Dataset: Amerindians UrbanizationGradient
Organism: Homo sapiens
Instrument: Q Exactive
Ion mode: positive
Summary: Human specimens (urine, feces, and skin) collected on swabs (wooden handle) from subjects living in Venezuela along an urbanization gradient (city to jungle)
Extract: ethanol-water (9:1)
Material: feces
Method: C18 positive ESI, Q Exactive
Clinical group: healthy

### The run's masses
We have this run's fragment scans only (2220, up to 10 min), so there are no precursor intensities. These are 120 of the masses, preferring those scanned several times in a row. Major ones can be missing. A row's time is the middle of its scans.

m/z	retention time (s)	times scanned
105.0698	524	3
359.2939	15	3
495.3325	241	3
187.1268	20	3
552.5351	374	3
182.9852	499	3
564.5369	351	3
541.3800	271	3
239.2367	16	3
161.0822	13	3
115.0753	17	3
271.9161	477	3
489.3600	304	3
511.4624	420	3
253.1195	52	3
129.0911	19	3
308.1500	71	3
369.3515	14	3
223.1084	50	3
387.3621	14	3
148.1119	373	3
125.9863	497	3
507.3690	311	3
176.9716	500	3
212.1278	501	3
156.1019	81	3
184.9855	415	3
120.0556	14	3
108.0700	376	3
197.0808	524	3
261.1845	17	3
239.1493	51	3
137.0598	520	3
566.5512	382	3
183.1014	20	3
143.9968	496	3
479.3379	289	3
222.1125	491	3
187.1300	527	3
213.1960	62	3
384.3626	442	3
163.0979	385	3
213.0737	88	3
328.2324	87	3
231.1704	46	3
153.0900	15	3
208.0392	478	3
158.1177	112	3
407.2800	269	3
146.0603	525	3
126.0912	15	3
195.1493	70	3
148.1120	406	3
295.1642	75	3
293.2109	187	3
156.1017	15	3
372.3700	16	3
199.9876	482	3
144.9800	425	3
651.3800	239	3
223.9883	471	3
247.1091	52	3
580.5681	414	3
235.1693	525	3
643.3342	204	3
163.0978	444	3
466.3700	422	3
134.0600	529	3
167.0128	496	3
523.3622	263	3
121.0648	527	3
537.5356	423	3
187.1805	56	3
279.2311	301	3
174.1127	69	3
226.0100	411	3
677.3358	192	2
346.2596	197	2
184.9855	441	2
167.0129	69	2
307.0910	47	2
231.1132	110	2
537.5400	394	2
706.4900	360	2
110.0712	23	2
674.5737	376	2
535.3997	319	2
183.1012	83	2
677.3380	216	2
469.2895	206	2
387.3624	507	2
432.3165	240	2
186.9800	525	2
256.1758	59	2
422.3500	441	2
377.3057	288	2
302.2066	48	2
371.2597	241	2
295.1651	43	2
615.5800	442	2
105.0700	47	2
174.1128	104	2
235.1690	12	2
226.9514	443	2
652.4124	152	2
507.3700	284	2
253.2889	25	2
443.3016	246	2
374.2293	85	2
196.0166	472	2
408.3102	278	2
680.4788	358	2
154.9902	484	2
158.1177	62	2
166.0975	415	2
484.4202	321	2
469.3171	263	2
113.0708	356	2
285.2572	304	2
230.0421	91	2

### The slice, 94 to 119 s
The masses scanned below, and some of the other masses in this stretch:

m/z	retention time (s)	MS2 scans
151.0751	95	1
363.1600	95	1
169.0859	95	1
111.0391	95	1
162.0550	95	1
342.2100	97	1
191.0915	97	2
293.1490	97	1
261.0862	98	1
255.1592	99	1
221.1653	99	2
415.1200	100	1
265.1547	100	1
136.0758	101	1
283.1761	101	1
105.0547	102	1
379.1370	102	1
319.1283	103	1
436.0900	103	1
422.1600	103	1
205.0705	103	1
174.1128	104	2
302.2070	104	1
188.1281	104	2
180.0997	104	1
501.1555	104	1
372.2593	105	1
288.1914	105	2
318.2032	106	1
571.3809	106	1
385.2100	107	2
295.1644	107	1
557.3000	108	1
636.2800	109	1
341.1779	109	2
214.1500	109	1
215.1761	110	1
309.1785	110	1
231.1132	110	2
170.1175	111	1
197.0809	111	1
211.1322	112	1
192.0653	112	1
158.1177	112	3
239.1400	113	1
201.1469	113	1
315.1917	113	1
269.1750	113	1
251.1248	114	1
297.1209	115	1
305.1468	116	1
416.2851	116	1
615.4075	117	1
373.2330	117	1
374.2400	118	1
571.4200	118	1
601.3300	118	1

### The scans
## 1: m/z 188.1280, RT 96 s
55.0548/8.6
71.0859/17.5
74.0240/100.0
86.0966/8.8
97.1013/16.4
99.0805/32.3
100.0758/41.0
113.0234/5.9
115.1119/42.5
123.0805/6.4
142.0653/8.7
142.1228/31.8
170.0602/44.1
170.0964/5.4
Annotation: [M+H]+ of C9H17NO3; best candidate, uncertain: 2-amino-4-oxononanoic acid, CCCCCC(=O)CC(N)C(=O)O. This scan alone may not settle the call.
Peaks: 55.0548 C4H7+; 71.0859 C5H11+; 74.0240 C2H4NO2+; 86.0966 C5H12N+; 97.1013 C7H13+ (C2H5NO3 lost); 99.0805 C6H11O+ (C3H7NO2 lost); 100.0758 C5H10NO+ (C4H8O2 lost); 115.1119 C7H15O+ (C2H3NO2 lost); 123.0805 C8H11O+; 142.1228 C8H16NO+ (CH2O2 lost)
Possible structures for C9H17NO3 [M+H]+ (probability): 0.65 2-amino-4-oxononanoic acid, CCCCCC(=O)CC(N)C(=O)O; 0.35 something else

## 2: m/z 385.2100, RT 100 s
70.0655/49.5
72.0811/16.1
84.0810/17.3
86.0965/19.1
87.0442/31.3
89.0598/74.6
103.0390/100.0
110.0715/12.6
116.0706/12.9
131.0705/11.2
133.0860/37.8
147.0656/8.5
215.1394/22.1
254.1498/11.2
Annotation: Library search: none. Formula: undetermined. Low-mass fragments fit 116.0706 C5H10NO2+, 103.0390 C4H7O3+, 89.0598 C4H9O2+, 87.0442 C4H7O2+, 86.0965 C5H12N+, 84.0810 C5H10N+, 72.0811 C4H10N+, 70.0655 C4H8N+.

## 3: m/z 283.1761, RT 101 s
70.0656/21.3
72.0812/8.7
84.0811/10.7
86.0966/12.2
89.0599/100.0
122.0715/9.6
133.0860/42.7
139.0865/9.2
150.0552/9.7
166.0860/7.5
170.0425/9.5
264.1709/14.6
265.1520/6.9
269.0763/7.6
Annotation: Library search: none. Ranked ion formulas (unconfirmed): C13H23N4O3+ 0.24. Low-mass fragments fit 89.0599 C4H9O2+, 86.0966 C5H12N+, 84.0811 C5H10N+, 72.0812 C4H10N+, 70.0656 C4H8N+.

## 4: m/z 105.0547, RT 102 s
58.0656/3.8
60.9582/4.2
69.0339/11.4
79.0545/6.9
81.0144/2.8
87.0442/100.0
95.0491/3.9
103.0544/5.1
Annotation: Ion C4H9O3+, likely [M+H]+ of C4H8O3; structure open.
Peaks: 69.0339 C4H5O+ (2 H2O lost); 87.0442 C4H7O2+ (H2O lost)
Possible structures for C4H8O3 [M+H]+ (probability): 0.12 4-Hydroxybutyric acid, O=C(O)CCCO; 0.88 something else

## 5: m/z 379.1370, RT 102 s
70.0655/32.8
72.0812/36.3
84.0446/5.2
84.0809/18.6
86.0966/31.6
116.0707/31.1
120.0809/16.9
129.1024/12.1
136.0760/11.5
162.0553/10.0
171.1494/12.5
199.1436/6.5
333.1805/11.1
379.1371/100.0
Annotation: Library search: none. Formula: undetermined. Low-mass fragments fit 120.0809 C8H10N+, 116.0707 C5H10NO2+, 86.0966 C5H12N+, 84.0809 C5H10N+, 84.0446 C4H6NO+, 72.0812 C4H10N+, 70.0655 C4H8N+.

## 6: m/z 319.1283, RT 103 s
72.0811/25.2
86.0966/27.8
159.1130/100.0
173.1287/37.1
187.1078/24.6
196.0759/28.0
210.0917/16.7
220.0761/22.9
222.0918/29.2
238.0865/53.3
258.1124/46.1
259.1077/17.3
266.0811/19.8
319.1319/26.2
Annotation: Composition C16H19N2O5+; not identified further. This scan alone may not settle the call.
Peaks: 72.0811 C4H10N+; 86.0966 C5H12N+; 187.1078 C8H15N2O3+; 196.0759 C13H10NO+; 210.0917 C14H12NO+; 220.0761 C15H10NO+; 222.0918 C15H12NO+; 238.0865 C15H12NO2+; 258.1124 C15H16NO3+ (CH3NO2 lost); 259.1077 C14H15N2O3+ (C2H4O2 lost); 266.0811 C16H12NO3+ (2 H2O + NH3 lost); 319.1319 C16H19N2O5+ (precursor)

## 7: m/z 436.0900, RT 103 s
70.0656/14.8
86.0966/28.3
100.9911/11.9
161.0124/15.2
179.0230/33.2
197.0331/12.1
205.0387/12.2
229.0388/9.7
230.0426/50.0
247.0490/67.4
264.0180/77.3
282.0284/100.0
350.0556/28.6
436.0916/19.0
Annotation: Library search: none. Ranked ion formulas (unconfirmed): C16H24NO9P2+ 0.14. Low-mass fragments fit 86.0966 C5H12N+, 70.0656 C4H8N+.

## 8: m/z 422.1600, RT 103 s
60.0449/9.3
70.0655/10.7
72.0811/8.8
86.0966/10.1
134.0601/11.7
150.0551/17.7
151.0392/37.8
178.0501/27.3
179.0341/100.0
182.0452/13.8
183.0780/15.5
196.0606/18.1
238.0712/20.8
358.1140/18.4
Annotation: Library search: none. Formula: undetermined. Low-mass fragments fit 86.0966 C5H12N+, 72.0811 C4H10N+, 70.0655 C4H8N+, 60.0449 C2H6NO+.

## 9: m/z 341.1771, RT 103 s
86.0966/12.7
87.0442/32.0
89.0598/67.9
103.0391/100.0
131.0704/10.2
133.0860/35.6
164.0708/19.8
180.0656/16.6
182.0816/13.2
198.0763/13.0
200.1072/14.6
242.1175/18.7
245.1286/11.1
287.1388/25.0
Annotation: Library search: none. Formula: undetermined. Low-mass fragments fit 103.0391 C4H7O3+, 89.0598 C4H9O2+, 87.0442 C4H7O2+, 86.0966 C5H12N+.

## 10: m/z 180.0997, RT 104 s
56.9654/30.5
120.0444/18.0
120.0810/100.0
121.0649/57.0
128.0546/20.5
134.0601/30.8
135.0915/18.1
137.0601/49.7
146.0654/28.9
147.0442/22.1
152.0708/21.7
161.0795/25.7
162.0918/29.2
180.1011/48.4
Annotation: Tentative composition C8H15NNaO2+. This ion alone may not settle the call.

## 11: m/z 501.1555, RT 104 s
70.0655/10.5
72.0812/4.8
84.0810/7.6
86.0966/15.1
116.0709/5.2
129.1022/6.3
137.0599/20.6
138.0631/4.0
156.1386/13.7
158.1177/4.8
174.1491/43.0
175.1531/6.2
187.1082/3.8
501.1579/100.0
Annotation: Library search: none. Ranked ion formulas (unconfirmed): C17H29N2O15+ 0.25. Low-mass fragments fit 116.0709 C5H10NO2+, 86.0966 C5H12N+, 84.0810 C5H10N+, 72.0812 C4H10N+, 70.0655 C4H8N+.

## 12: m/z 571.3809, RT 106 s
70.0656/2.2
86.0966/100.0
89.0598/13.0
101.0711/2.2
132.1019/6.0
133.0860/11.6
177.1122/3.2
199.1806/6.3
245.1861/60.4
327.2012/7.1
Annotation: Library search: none. Formula: undetermined. Low-mass fragments fit 89.0598 C4H9O2+, 86.0966 C5H12N+.

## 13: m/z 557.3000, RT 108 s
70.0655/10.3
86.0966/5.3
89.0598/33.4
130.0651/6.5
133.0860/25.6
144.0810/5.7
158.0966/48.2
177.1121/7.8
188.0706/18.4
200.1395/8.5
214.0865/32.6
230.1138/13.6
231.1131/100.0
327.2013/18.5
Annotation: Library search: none. Formula: undetermined. Low-mass fragments fit 158.0966 C11H12N+, 144.0810 C10H10N+, 130.0651 C9H8N+, 89.0598 C4H9O2+, 86.0966 C5H12N+, 70.0655 C4H8N+.

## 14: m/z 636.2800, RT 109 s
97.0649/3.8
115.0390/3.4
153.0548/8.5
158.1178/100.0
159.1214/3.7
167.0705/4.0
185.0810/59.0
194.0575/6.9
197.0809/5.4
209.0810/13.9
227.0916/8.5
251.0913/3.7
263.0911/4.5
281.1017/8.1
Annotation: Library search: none. Ranked ion formulas (unconfirmed): C35H42NO10+ 0.11.

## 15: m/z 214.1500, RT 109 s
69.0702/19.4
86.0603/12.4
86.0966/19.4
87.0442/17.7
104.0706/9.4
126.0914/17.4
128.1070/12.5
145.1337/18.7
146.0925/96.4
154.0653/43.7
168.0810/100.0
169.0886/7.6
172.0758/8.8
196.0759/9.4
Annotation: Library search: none. Formula: undetermined.

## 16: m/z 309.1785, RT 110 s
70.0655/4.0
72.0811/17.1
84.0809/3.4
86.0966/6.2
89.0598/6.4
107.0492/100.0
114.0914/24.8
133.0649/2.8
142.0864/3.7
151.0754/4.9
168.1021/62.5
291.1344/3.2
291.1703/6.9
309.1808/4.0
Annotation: Ion C16H25N2O4+, likely [M+H]+ of C16H24N2O4; structure open. Class: Carboxylic acids and derivatives.
Peaks: 70.0655 C4H8N+; 72.0811 C4H10N+; 86.0966 C5H12N+; 107.0492 C7H7O+; 114.0914 C6H12NO+; 151.0754 C9H11O2+; 168.1021 C9H14NO2+; 291.1703 C16H23N2O3+ (H2O lost); 309.1808 C16H25N2O4+ (precursor)
Possible structures for C16H24N2O4 [M+H]+ (probability): 0.19 CC(=O)NC(C(=O)NC(CO)Cc1ccc(O)cc1)C(C)C (in silico); 0.81 something else

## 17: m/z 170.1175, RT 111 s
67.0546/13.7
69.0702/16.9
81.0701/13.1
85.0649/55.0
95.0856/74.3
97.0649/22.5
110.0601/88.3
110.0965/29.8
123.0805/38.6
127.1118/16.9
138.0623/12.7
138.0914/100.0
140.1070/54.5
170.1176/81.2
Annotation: Ion C9H16NO2+, likely [M+H]+ of C9H15NO2; structure open.
Peaks: 67.0546 C5H7+; 69.0702 C5H9+; 81.0701 C6H9+ (C3H7NO2 lost); 85.0649 C5H9O+ (C4H7NO lost); 95.0856 C7H11+ (C2H5NO2 lost); 97.0649 C6H9O+ (C3H7NO lost); 110.0601 C6H8NO+ (C3H8O lost); 110.0965 C7H12N+ (C2H4O2 lost); 123.0805 C8H11O+ (CH5NO lost); 127.1118 C8H15O+ (HNCO lost); 138.0914 C8H12NO+ (CH4O lost); 140.1070 C8H14NO+ (CH2O lost); 170.1176 C9H16NO2+ (precursor)

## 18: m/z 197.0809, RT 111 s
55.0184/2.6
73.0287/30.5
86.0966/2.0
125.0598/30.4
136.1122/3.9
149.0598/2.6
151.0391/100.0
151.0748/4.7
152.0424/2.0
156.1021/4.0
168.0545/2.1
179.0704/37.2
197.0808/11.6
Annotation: [M+H]+ of C10H12O4; best candidate, uncertain: beta-Hydroxypropiovanillone, COc1cc(C(=O)CCO)ccc1O. Class: Organooxygen compounds.
Peaks: 73.0287 C3H5O2+; 125.0598 C7H9O2+ (C3H4O2 lost); 151.0391 C8H7O3+ (C2H6O lost); 151.0748 C9H11O2+ (CH2O2 lost); 179.0704 C10H11O3+ (H2O lost); 197.0808 C10H13O4+ (precursor)
Possible structures for C10H12O4 [M+H]+ (probability): 0.57 beta-Hydroxypropiovanillone, COc1cc(C(=O)CCO)ccc1O; 0.03 3-hydroxy-1-(3-hydroxy-4-methoxyphenyl)propan-1-one, COc1ccc(C(=O)CCO)cc1O; 0.40 something else

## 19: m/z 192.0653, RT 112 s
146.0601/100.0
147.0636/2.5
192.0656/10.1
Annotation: [M+H]+ of C10H9NO3; best candidate, uncertain: 5-hydroxyindole-3-acetic acid, O=C(O)Cc1c[nH]c2ccc(O)cc12.
Peaks: 146.0601 C9H8NO+ (CH2O2 lost); 192.0656 C10H10NO3+ (precursor)
Possible structures for C10H9NO3 [M+H]+ (probability): 0.52 5-hydroxyindole-3-acetic acid, O=C(O)Cc1c[nH]c2ccc(O)cc12; 0.04 (2-oxo-2,3-dihydro-1H-indol-3-yl)acetic acid, O=C(O)CC1C(O)=Nc2ccccc21; 0.44 something else

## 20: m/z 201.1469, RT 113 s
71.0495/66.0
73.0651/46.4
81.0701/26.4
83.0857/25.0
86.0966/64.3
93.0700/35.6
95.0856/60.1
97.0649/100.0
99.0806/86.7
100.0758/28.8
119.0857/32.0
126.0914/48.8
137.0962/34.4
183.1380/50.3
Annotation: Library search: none. Formula: undetermined. Low-mass fragments fit 95.0856 C7H11+, 83.0857 C6H11+, 81.0701 C6H9+, 73.0651 C4H9O+, 71.0495 C4H7O+.

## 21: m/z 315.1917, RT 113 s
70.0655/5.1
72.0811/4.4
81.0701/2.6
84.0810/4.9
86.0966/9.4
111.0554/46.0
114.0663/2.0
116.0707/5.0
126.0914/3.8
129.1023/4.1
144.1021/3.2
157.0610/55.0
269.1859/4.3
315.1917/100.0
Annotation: Tentative composition C15H27N2O5+. This ion alone may not settle the call.
Peaks: 70.0655 C4H8N+; 72.0811 C4H10N+; 81.0701 C6H9+; 84.0810 C5H10N+; 86.0966 C5H12N+; 111.0554 C5H7N2O+; 116.0707 C5H10NO2+; 126.0914 C7H12NO+; 129.1023 C6H13N2O+; 144.1021 C7H14NO2+; 157.0610 C6H9N2O3+; 269.1859 C14H25N2O3+ (CH2O2 lost); 315.1917 C15H27N2O5+ (precursor)

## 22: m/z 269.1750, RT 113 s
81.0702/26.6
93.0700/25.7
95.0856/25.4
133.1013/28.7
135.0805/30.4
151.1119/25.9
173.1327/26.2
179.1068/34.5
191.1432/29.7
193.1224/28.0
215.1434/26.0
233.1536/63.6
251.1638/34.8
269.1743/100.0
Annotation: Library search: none. Formula: undetermined. Precursor loses H2O to 251.1638, 2 H2O to 233.1536, 3 H2O to 215.1434. Low-mass fragments fit 133.1013 C10H13+, 95.0856 C7H11+, 93.0700 C7H9+, 81.0702 C6H9+.

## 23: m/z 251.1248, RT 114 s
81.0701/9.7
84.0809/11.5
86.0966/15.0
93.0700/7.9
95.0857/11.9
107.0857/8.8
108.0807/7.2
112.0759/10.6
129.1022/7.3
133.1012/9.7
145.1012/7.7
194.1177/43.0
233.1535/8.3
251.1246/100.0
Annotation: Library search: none. Formula: undetermined. Low-mass fragments fit 108.0807 C7H10N+, 107.0857 C8H11+, 95.0857 C7H11+, 93.0700 C7H9+, 86.0966 C5H12N+, 84.0809 C5H10N+, 81.0701 C6H9+.

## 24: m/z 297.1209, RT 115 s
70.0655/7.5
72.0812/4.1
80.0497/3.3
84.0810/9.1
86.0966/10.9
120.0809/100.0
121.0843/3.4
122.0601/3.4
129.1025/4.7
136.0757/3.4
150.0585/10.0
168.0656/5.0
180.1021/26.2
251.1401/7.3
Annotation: Ion C15H18N2NaO3+, likely [M+Na]+ of C15H18N2O3; structure open. This ion alone may not settle the call.
Peaks: 70.0655 C4H8N+; 72.0812 C4H10N+; 84.0810 C5H10N+; 86.0966 C5H12N+; 120.0809 C8H10N+; 129.1025 C6H13N2O+; 168.0656 C8H10NO3+; 180.1021 C10H14NO2+

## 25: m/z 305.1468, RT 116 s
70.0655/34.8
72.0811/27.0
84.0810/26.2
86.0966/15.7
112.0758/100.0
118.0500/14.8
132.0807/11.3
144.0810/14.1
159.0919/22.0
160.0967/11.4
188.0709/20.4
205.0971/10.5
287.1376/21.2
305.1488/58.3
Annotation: Tentative composition C14H22N2NaO4+.
Peaks: 70.0655 C4H8N+; 72.0811 C4H10N+; 84.0810 C5H10N+; 86.0966 C5H12N+; 112.0758 C6H10NO+; 118.0500 C4H8NO3+; 132.0807 C9H10N+; 144.0810 C10H10N+; 159.0919 C10H11N2+; 160.0967 C7H14NO3+; 188.0709 C11H10NO2+; 205.0971 C11H13N2O2+; 287.1376 C14H20N2NaO3+ (H2O lost); 305.1488 C14H22N2NaO4+ (precursor)

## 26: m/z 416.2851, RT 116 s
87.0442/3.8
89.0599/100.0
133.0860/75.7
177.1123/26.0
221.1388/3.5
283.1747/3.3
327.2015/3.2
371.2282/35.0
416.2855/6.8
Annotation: Ion C18H42NO9+, likely [M+NH4]+ of C18H38O9; structure open. Class: Organooxygen compounds.
Peaks: 89.0599 C4H9O2+; 133.0860 C6H13O3+; 177.1123 C8H17O4+; 371.2282 C16H35O9+ (C2H7N lost); 416.2855 C18H42NO9+ (precursor)
Possible structures for C18H38O9 [M+NH4]+ (probability): 0.41 3,6,9,12,15,18,21,24-octaoxahexacosan-1-ol, CCOCCOCCOCCOCCOCCOCCOCCOCCO; 0.59 something else

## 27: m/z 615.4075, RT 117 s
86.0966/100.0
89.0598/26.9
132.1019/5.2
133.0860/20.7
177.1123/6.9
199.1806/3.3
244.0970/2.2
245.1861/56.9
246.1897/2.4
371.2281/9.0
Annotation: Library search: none. Formula: undetermined. Low-mass fragments fit 89.0598 C4H9O2+, 86.0966 C5H12N+.

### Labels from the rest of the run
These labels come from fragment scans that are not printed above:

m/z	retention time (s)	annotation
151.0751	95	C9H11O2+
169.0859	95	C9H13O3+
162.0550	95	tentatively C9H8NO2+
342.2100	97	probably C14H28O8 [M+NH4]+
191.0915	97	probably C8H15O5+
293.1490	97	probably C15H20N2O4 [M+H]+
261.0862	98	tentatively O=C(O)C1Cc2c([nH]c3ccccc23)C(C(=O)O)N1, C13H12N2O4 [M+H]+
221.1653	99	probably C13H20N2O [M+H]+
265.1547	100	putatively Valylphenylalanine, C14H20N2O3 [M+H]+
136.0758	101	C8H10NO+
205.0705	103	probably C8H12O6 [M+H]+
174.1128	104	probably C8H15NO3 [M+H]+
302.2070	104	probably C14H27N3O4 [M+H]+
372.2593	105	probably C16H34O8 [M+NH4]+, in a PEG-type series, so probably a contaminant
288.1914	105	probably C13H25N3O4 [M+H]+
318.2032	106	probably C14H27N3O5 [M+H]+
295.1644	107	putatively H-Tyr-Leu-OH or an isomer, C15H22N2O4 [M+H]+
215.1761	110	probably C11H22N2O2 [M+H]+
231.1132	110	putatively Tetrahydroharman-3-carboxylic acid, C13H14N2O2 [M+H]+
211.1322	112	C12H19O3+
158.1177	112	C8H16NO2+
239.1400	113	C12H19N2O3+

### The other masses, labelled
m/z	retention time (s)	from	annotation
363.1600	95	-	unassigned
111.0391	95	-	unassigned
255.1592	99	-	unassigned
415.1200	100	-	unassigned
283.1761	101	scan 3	unassigned
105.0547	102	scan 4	probably C4H8O3 [M+H]+
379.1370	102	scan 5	unassigned
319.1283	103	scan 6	probably C16H19N2O5+
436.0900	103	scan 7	unassigned
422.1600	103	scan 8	unassigned
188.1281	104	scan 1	tentatively 2-amino-4-oxononanoic acid, C9H17NO3 [M+H]+
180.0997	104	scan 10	tentatively C8H15NNaO2+
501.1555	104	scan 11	unassigned
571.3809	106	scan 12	unassigned
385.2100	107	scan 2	unassigned
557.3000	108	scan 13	unassigned
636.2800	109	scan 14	unassigned
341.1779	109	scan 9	unassigned
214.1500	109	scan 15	unassigned
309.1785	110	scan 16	probably C16H24N2O4 [M+H]+
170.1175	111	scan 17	probably C9H15NO2 [M+H]+
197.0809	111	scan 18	tentatively beta-Hydroxypropiovanillone, C10H12O4 [M+H]+
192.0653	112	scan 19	tentatively 5-hydroxyindole-3-acetic acid, C10H9NO3 [M+H]+
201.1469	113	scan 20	unassigned
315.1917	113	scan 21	tentatively C15H27N2O5+
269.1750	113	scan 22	unassigned
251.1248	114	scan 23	unassigned
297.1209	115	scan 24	probably C15H18N2O3 [M+Na]+
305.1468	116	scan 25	tentatively C14H22N2NaO4+
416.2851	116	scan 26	probably C18H38O9 [M+NH4]+, in a PEG-type series, so probably a contaminant
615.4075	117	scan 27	unassigned
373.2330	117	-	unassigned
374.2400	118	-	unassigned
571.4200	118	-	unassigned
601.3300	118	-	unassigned